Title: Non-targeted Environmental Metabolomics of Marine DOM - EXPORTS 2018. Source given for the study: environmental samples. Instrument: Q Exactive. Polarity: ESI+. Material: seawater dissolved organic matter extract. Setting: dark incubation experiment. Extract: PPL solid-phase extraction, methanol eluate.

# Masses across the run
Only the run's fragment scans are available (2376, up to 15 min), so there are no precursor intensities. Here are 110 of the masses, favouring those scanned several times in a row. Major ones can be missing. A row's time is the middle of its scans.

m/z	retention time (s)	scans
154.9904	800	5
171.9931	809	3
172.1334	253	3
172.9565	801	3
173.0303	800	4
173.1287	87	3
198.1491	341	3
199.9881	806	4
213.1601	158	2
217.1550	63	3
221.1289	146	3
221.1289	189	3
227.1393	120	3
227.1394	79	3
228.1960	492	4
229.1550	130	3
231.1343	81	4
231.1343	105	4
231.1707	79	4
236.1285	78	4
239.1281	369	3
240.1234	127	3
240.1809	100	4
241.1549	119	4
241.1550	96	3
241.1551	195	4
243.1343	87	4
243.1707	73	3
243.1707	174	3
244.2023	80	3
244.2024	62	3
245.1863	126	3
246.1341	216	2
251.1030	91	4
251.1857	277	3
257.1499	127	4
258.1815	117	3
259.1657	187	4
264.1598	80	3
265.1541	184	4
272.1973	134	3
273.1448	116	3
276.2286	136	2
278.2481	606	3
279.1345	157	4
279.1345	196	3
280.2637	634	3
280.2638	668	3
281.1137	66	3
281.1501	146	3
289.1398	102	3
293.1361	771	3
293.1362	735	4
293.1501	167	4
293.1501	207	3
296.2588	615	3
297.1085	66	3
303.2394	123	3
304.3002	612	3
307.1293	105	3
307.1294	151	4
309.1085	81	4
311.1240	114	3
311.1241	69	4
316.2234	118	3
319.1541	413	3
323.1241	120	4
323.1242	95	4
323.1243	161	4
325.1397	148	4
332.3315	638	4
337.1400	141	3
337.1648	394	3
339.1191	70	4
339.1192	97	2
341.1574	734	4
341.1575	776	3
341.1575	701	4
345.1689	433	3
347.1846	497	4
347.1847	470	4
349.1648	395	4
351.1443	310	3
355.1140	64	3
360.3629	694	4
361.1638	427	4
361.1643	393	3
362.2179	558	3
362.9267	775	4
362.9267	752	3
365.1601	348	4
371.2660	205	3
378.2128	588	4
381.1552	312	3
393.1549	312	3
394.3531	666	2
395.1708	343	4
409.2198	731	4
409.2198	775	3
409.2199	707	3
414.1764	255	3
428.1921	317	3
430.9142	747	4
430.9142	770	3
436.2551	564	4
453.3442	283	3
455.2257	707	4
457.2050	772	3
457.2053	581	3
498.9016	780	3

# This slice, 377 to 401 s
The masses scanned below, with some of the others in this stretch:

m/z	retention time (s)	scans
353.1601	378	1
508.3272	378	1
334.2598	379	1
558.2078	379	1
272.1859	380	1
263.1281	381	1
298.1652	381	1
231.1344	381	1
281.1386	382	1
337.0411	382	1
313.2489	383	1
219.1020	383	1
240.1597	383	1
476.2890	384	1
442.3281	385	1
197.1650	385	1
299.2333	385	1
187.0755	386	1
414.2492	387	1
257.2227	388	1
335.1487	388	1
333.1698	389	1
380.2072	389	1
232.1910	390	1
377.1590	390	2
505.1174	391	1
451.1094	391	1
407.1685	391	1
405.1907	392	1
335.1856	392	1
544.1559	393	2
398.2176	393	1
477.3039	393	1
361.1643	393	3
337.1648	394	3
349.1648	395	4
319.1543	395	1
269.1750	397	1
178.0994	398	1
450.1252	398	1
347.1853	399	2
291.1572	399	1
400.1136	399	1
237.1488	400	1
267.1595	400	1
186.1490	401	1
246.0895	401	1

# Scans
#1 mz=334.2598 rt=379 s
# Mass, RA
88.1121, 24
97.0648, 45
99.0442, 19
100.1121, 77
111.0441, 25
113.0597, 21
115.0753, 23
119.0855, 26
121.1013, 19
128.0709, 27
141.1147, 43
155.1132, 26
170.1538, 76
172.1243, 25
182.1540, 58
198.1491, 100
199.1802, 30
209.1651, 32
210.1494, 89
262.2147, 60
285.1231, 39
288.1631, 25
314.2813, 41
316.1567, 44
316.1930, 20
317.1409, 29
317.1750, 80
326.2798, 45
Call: Ion formula probably C17H36NO5+. This spectrum alone may not be enough to confirm it.

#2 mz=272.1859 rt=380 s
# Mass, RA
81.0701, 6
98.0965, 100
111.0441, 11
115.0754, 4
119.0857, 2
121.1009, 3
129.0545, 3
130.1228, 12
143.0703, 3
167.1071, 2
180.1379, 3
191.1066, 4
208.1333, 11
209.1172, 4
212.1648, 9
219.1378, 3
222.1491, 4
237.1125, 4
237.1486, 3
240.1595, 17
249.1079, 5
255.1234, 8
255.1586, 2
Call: Likely formula C14H25NO4 ([M+H]+, ion C14H26NO4+). Estimated probability 0.84.
Peak assignments:
81.0701 = C6H9+
98.0965 = C6H12N+
111.0441 = C6H7O2+
115.0754 = C6H11O2+
130.1228 = C7H16NO+
208.1333 = C12H18NO2+
209.1172 = C12H17O3+
212.1648 = C12H22NO2+ loss of C2H4O2
222.1491 = C13H20NO2+
240.1595 = C13H22NO3+ loss of CH4O

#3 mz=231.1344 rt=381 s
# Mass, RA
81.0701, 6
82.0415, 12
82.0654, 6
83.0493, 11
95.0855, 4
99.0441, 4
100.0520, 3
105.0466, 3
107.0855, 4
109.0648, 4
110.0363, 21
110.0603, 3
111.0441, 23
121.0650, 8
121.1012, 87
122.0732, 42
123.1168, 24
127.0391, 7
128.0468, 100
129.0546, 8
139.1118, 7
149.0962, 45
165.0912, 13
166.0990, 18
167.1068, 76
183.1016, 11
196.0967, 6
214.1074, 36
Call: Likely formula C10H15NO4 ([M+NH4]+, ion C10H19N2O4+). Estimated probability 0.95.
Peak assignments:
81.0701 = C6H9+
82.0654 = C5H8N+
83.0493 = C5H7O+
95.0855 = C7H11+
107.0855 = C8H11+
109.0648 = C7H9O+
110.0363 = C6H6O2+•
111.0441 = C6H7O2+
121.0650 = C8H9O+
121.1012 = C9H13+
122.0732 = C8H10O+•
123.1168 = C9H15+
127.0391 = C6H7O3+
129.0546 = C6H9O3+
139.1118 = C9H15O+ loss of CH4N2O3
196.0967 = C10H14NO3+ loss of H2O + NH3
214.1074 = C10H16NO4+ loss of NH3

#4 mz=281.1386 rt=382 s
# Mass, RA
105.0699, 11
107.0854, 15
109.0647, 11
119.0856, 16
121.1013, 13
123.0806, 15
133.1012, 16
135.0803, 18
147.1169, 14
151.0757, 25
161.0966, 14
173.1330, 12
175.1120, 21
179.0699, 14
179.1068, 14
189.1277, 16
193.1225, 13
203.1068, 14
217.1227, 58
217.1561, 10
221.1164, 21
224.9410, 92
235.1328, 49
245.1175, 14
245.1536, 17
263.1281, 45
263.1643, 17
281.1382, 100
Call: Likely formula C15H20O5 ([M+H]+, ion C15H21O5+). Estimated probability 0.90.
Peak assignments:
105.0699 = C8H9+
107.0854 = C8H11+
109.0647 = C7H9O+
119.0856 = C9H11+
121.1013 = C9H13+
133.1012 = C10H13+
135.0803 = C9H11O+
147.1169 = C11H15+
151.0757 = C9H11O2+
161.0966 = C11H13O+
173.1330 = C13H17+
175.1120 = C12H15O+
179.0699 = C10H11O3+
179.1068 = C11H15O2+
189.1277 = C13H17O+ loss of C2H4O4
193.1225 = C12H17O2+ loss of C3H4O3
203.1068 = C13H15O2+ loss of C2H6O3
217.1227 = C14H17O2+ loss of CH2O2 + H2O
235.1328 = C14H19O3+ loss of CH2O2
245.1175 = C15H17O3+ loss of 2 H2O
263.1281 = C15H19O4+ loss of H2O
281.1382 = C15H21O5+ precursor

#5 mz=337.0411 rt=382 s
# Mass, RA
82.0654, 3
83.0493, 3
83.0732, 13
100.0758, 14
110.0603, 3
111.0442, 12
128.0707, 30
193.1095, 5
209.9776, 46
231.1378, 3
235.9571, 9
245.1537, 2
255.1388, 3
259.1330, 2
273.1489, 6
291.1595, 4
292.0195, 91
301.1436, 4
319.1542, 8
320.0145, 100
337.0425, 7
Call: Mass differences fit NH3 to 320.0145, CH3NO to 292.0195. Candidate ion formulas, none certain: C8H15N2NaO9P+, score 0.55; C15H14ClN2O3S+, score 0.41. The first would be C8H15N2O9P as [M+Na]+. Assuming C8H15N2NaO9P+: peaks explained: 320.0145 C8H12NNaO9P+, 292.0195 C7H12NNaO8P+, 235.9571 C3H4NNaO8P+, 209.9776 C2H6NNaO7P+, 128.0707 C6H10NO2+, 111.0442 C6H7O2+, 100.0758 C5H10NO+. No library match.

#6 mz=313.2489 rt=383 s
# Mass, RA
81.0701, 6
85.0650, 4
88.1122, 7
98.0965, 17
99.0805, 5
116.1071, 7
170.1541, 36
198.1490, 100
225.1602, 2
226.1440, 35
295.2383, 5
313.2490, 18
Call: Likely formula C17H32N2O3 ([M+H]+, ion C17H33N2O3+). Estimated probability 0.86.
Peak assignments:
81.0701 = C6H9+
88.1122 = C5H14N+
98.0965 = C6H12N+
99.0805 = C6H11O+
116.1071 = C6H14NO+
170.1541 = C10H20NO+
198.1490 = C11H20NO2+
226.1440 = C12H20NO3+ loss of C5H13N
295.2383 = C17H31N2O2+ loss of H2O
313.2490 = C17H33N2O3+ precursor
Possible structures for C17H32N2O3 [M+H]+ (probability):
0.11 CCCCCNC(=O)CCCCC(=O)NCCCCCC=O (in silico)
0.89 something else

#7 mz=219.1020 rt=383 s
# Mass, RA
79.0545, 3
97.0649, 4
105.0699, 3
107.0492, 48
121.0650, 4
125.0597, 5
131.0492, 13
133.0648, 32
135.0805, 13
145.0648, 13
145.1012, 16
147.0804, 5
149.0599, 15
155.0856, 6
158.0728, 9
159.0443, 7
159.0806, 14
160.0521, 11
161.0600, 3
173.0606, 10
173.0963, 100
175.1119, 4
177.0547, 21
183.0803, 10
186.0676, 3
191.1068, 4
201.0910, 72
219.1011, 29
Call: The ion is C13H15O3+. Estimated probability 1.00.
Peak assignments:
107.0492 = C7H7O+
121.0650 = C8H9O+ loss of C5H6O2
125.0597 = C7H9O2+ loss of C6H6O
131.0492 = C9H7O+ loss of C4H8O2
133.0648 = C9H9O+ loss of C4H6O2
135.0805 = C9H11O+ loss of C4H4O2
145.0648 = C10H9O+ loss of C3H6O2
145.1012 = C11H13+ loss of C2H2O3
147.0804 = C10H11O+ loss of C3H4O2
149.0599 = C9H9O2+ loss of C4H6O
155.0856 = C12H11+ loss of CH2O2 + H2O
159.0443 = C10H7O2+ loss of C3H8O
159.0806 = C11H11O+ loss of C2H4O2
160.0521 = C10H8O2+•
173.0606 = C11H9O2+ loss of C2H6O
173.0963 = C12H13O+ loss of CH2O2
177.0547 = C10H9O3+ loss of C3H6
183.0803 = C13H11O+ loss of 2 H2O
191.1068 = C12H15O2+ loss of CO
201.0910 = C13H13O2+ loss of H2O
219.1011 = C13H15O3+ precursor

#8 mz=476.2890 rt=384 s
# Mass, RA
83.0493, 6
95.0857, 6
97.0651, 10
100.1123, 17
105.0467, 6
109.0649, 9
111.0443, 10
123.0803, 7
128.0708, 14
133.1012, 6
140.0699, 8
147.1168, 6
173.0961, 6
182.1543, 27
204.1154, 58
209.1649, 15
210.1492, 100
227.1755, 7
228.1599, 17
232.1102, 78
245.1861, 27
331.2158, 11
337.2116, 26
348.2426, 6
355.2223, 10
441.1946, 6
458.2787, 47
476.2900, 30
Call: Mass differences fit H2O to 458.2787. By mass alone: 147.1168 C11H15+, 133.1012 C10H13+, 128.0708 C6H10NO2+, 111.0443 C6H7O2+, 109.0649 C7H9O+, 100.1123 C6H14N+, 97.0651 C6H9O+, 95.0857 C7H11+, 83.0493 C5H7O+. No formula scored well. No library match.

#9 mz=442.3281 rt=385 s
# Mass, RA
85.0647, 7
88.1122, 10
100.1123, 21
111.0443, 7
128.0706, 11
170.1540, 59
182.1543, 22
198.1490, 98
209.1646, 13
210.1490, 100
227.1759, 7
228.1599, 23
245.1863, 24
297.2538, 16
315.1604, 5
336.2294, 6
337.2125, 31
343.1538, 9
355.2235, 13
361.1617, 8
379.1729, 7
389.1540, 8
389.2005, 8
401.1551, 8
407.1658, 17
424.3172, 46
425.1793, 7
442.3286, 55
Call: Likely formula C23H43N3O5 ([M+H]+, ion C23H44N3O5+). Estimated probability 0.96.
Peak assignments:
85.0647 = C5H9O+
88.1122 = C5H14N+
100.1123 = C6H14N+
111.0443 = C6H7O2+
128.0706 = C6H10NO2+
170.1540 = C10H20NO+
182.1543 = C11H20NO+
198.1490 = C11H20NO2+
209.1646 = C12H21N2O+
210.1490 = C12H20NO2+
227.1759 = C12H23N2O2+
228.1599 = C12H22NO3+
245.1863 = C12H25N2O3+
297.2538 = C17H33N2O2+
355.2235 = C18H31N2O5+ loss of C5H13N
424.3172 = C23H42N3O4+ loss of H2O
442.3286 = C23H44N3O5+ precursor

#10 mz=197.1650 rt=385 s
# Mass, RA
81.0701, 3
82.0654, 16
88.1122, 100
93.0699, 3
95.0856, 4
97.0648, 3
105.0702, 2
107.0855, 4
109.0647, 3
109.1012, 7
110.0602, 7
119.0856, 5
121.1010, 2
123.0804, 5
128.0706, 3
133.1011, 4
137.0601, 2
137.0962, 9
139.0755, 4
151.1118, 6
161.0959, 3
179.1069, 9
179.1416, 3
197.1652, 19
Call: Likely formula C11H20N2O ([M+H]+, ion C11H21N2O+). Estimated probability 0.76.
Peak assignments:
82.0654 = C5H8N+
88.1122 = C5H14N+
95.0856 = C7H11+
109.1012 = C8H13+ loss of C3H8N2O
110.0602 = C6H8NO+ loss of C5H13N
119.0856 = C9H11+
133.1011 = C10H13+
137.0962 = C9H13O+ loss of C2H8N2
151.1118 = C10H15O+ loss of CH6N2
197.1652 = C11H21N2O+ precursor

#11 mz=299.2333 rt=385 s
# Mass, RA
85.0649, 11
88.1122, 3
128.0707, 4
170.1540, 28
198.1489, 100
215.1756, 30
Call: Likely formula C16H30N2O3 ([M+H]+, ion C16H31N2O3+). Estimated probability 0.92.
Peak assignments:
85.0649 = C5H9O+
128.0707 = C6H10NO2+
170.1540 = C10H20NO+
198.1489 = C11H20NO2+
215.1756 = C11H23N2O2+ loss of C5H8O

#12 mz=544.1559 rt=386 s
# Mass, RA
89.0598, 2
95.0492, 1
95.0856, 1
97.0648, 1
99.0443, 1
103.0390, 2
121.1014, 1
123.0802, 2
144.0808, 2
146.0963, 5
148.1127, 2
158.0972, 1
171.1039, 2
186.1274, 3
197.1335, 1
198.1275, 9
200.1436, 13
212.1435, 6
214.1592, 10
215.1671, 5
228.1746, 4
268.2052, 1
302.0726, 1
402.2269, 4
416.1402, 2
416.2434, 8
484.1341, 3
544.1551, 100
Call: Mass differences fit C2H4O2 to 484.1341. By mass alone: 148.1127 C10H14N+, 146.0963 C10H12N+, 144.0808 C10H10N+, 121.1014 C9H13+, 103.0390 C4H7O3+, 99.0443 C5H7O2+, 97.0648 C6H9O+, 95.0856 C7H11+, 95.0492 C6H7O+, 89.0598 C4H9O2+. No formula scored well. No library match.

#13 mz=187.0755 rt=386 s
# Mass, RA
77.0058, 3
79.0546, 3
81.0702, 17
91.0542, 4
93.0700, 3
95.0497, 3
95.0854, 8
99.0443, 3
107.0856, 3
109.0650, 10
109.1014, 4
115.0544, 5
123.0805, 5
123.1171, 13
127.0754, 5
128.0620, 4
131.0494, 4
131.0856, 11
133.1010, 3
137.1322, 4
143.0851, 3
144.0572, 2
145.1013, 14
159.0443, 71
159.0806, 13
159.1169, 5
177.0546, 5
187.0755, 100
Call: The ion is C12H11O2+. Estimated probability 1.00.
Peak assignments:
91.0542 = C7H7+ loss of C5H4O2
99.0443 = C5H7O2+ loss of C7H4
115.0544 = C9H7+ loss of C3H4O2
131.0494 = C9H7O+ loss of C3H4O
131.0856 = C10H11+ loss of C2O2
159.0443 = C10H7O2+ loss of C2H4
159.0806 = C11H11O+ loss of CO
187.0755 = C12H11O2+ precursor

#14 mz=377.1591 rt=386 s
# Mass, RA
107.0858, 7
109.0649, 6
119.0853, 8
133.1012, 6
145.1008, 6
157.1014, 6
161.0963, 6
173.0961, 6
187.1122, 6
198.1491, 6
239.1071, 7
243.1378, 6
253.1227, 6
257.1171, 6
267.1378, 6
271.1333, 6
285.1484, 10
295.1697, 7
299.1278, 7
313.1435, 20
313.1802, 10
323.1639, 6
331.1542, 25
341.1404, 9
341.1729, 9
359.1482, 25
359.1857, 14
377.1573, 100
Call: Mass differences fit H2O to 359.1482, CH2O2 to 331.1542, CH2O2 + H2O to 313.1435. By mass alone: 157.1014 C12H13+, 133.1012 C10H13+, 119.0853 C9H11+, 109.0649 C7H9O+, 107.0858 C8H11+. No formula scored well. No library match.

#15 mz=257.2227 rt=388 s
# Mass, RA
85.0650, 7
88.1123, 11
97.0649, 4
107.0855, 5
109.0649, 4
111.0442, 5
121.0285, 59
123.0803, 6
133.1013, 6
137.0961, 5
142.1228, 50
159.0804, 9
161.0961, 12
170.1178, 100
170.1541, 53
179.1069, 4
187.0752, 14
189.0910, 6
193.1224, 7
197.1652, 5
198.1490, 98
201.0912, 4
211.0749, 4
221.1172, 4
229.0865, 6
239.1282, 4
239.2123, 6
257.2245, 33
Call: Likely formula C14H28N2O2 ([M+H]+, ion C14H29N2O2+). Estimated probability 0.93.
Peak assignments:
85.0650 = C5H9O+
88.1123 = C5H14N+
107.0855 = C8H11+
109.0649 = C7H9O+
111.0442 = C6H7O2+
133.1013 = C10H13+
137.0961 = C9H13O+
142.1228 = C8H16NO+
170.1178 = C9H16NO2+ loss of C5H13N
170.1541 = C10H20NO+ loss of C4H9NO
197.1652 = C11H21N2O+ loss of C3H8O
198.1490 = C11H20NO2+ loss of C3H9N
239.2123 = C14H27N2O+ loss of H2O
257.2245 = C14H29N2O2+ precursor

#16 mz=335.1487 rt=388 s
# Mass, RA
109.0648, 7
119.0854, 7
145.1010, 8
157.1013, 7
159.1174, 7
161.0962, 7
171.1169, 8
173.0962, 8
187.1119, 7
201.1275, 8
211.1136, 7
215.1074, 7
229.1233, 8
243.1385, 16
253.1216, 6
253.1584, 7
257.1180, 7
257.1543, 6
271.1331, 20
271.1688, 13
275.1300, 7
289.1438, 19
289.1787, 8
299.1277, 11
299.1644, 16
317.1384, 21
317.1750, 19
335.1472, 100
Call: Mass differences fit H2O to 317.1384, 2 H2O to 299.1277, CH2O2 to 289.1438, CH2O2 + H2O to 271.1331. Candidate ion formulas, none certain: C18H23O6+, score 0.89. The first would be C18H22O6 as [M+H]+. Assuming C18H23O6+: assigned ions: 317.1384 C18H21O5+, 299.1277 C18H19O4+, 289.1438 C17H21O4+, 271.1331 C17H19O3+, 257.1543 C17H21O2+, 257.1180 C16H17O3+, 253.1216 C17H17O2+, 243.1385 C16H19O2+, 229.1233 C15H17O2+, 215.1074 C14H15O2+, 201.1275 C14H17O+, 187.1119 C13H15O+, 173.0962 C12H13O+, 171.1169 C13H15+, 161.0962 C11H13O+, 159.1174 C12H15+, 157.1013 C12H13+, 145.1010 C11H13+, 119.0854 C9H11+, 109.0648 C7H9O+. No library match.

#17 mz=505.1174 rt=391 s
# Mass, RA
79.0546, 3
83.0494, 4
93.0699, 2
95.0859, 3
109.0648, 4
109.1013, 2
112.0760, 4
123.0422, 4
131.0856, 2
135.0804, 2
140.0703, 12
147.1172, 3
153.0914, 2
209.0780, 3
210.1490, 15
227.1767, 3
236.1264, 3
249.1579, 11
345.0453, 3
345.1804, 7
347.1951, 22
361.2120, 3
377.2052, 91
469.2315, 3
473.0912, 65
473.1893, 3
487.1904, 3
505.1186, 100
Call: Mass differences fit CH4O to 473.0912. By mass alone: 140.0703 C7H10NO2+. No formula scored well. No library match.

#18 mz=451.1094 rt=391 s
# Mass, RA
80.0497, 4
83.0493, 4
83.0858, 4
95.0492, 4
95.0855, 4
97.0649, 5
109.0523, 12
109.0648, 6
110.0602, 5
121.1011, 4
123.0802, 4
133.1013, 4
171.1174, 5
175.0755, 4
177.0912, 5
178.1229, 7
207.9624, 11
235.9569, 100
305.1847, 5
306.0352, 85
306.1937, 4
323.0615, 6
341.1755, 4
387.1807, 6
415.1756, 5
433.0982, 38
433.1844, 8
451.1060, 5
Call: Mass differences fit H2O to 433.0982. By mass alone: 109.0648 C7H9O+. No formula scored well. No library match.

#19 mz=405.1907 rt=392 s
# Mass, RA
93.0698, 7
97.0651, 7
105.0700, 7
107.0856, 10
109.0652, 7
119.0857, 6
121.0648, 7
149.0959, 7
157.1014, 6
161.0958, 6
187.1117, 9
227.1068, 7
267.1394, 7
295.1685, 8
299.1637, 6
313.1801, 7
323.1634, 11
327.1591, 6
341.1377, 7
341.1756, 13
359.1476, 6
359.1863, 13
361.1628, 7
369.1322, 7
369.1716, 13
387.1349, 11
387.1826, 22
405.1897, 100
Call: Likely formula C22H28O7 ([M+H]+, ion C22H29O7+). Estimated probability 0.83.
Peak assignments:
93.0698 = C7H9+
97.0651 = C6H9O+
105.0700 = C8H9+
107.0856 = C8H11+
109.0652 = C7H9O+
119.0857 = C9H11+
121.0648 = C8H9O+
149.0959 = C10H13O+
157.1014 = C12H13+
161.0958 = C11H13O+
187.1117 = C13H15O+
227.1068 = C15H15O2+
299.1637 = C19H23O3+
313.1801 = C20H25O3+ loss of C2H4O4
327.1591 = C20H23O4+ loss of C2H6O3
341.1756 = C21H25O4+ loss of CH2O2 + H2O
359.1863 = C21H27O5+ loss of CH2O2
405.1897 = C22H29O7+ precursor

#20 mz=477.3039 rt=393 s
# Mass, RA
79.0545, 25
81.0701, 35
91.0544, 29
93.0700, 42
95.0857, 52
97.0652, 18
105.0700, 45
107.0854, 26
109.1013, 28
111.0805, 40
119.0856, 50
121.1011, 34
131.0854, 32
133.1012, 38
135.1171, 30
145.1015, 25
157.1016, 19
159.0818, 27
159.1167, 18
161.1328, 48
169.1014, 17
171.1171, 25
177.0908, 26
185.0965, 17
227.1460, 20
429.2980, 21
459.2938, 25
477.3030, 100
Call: Mass differences fit H2O to 459.2938. Candidate ion formulas, none certain: C28H45O4S+, score 0.56; C22H46NaO9+, score 0.13. Assuming C28H45O4S+: assigned product ions: 459.2938 C28H43O3S+, 227.1460 C13H23OS+, 185.0965 C13H13O+, 177.0908 C11H13O2+, 171.1171 C13H15+, 169.1014 C13H13+, 161.1328 C12H17+, 159.1167 C12H15+, 157.1016 C12H13+, 145.1015 C11H13+, 135.1171 C10H15+, 133.1012 C10H13+, 131.0854 C10H11+, 121.1011 C9H13+, 119.0856 C9H11+, 111.0805 C7H11O+, 109.1013 C8H13+, 107.0854 C8H11+, 105.0700 C8H9+, 97.0652 C6H9O+, 95.0857 C7H11+, 93.0700 C7H9+, 91.0544 C7H7+, 81.0701 C6H9+, 79.0545 C6H7+. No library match.

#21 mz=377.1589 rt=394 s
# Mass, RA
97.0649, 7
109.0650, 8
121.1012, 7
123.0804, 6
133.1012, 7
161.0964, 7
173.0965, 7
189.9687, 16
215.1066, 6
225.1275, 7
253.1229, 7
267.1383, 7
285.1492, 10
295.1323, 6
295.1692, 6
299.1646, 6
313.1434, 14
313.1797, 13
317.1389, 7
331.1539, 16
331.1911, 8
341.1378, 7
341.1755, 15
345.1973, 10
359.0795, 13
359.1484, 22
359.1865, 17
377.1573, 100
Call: Mass differences fit H2O to 359.1484, 2 H2O to 341.1378, CH2O2 to 331.1539, CH2O2 + H2O to 313.1434. By mass alone: 133.1012 C10H13+, 121.1012 C9H13+, 109.0650 C7H9O+, 97.0649 C6H9O+. No formula scored well. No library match.

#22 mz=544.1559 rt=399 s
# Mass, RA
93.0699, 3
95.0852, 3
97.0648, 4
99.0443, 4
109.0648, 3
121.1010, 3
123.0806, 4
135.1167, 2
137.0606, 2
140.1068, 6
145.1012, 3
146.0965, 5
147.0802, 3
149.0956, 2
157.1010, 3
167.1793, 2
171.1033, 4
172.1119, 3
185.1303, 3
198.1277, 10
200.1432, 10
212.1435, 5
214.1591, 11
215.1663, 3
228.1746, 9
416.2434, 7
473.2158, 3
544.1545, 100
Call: By mass alone: 172.1119 C12H14N+, 167.1793 C12H23+, 157.1010 C12H13+, 147.0802 C10H11O+, 146.0965 C10H12N+, 145.1012 C11H13+, 140.1068 C8H14NO+, 135.1167 C10H15+, 121.1010 C9H13+, 109.0648 C7H9O+, 99.0443 C5H7O2+, 97.0648 C6H9O+, 93.0699 C7H9+. No formula scored well. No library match.

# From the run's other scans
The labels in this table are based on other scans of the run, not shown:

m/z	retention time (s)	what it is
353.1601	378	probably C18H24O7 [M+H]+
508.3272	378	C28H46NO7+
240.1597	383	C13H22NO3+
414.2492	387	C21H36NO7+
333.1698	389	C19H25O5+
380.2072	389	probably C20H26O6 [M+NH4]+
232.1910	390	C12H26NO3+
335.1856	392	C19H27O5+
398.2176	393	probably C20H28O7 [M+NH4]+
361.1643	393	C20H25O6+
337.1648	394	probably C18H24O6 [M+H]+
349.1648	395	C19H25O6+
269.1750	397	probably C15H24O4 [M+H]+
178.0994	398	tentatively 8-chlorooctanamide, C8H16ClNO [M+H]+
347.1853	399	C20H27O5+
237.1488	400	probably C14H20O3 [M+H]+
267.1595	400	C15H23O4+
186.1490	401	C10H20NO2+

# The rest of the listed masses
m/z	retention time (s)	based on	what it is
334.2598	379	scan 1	tentatively C17H36NO5+
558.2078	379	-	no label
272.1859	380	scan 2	probably C14H25NO4 [M+H]+
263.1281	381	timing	probably [M+H-H2O]+ of the molecule that gives 281.1386 (C15H20O5)
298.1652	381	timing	probably [M+NH4]+ of the molecule that gives 281.1386 (C15H20O5)
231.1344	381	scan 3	probably C10H15NO4 [M+NH4]+
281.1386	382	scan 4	probably C15H20O5 [M+H]+
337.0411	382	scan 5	no label
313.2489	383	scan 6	probably C17H32N2O3 [M+H]+
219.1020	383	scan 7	C13H15O3+
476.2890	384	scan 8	no label
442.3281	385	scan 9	probably C23H43N3O5 [M+H]+
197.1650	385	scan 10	probably C11H20N2O [M+H]+
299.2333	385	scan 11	probably C16H30N2O3 [M+H]+
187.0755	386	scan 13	C12H11O2+
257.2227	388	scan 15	probably C14H28N2O2 [M+H]+
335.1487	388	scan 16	no label
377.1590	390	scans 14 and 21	no label
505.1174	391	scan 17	no label
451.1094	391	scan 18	no label
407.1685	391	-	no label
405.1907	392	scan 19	probably C22H28O7 [M+H]+
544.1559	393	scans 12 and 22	no label
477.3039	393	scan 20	no label
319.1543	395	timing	probably [M+H-H2O]+ of the molecule that gives 337.1648 (C18H24O6)
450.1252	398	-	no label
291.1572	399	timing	probably [M+Na]+ of the molecule that gives 269.1750 (C15H24O4)
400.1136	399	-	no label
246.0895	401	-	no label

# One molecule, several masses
- At 382 s, 3 masses probably come from one molecule, C15H20O5: 281.1386 [M+H]+, 298.1652 [M+NH4]+ and 263.1281 [M+H-H2O]+.
- At 394 s, 2 masses probably come from one molecule, C18H24O6: 337.1648 [M+H]+ and 319.1543 [M+H-H2O]+.
- At 397 s, 2 masses probably come from one molecule, C15H24O4: 269.1750 [M+H]+ and 291.1572 [M+Na]+.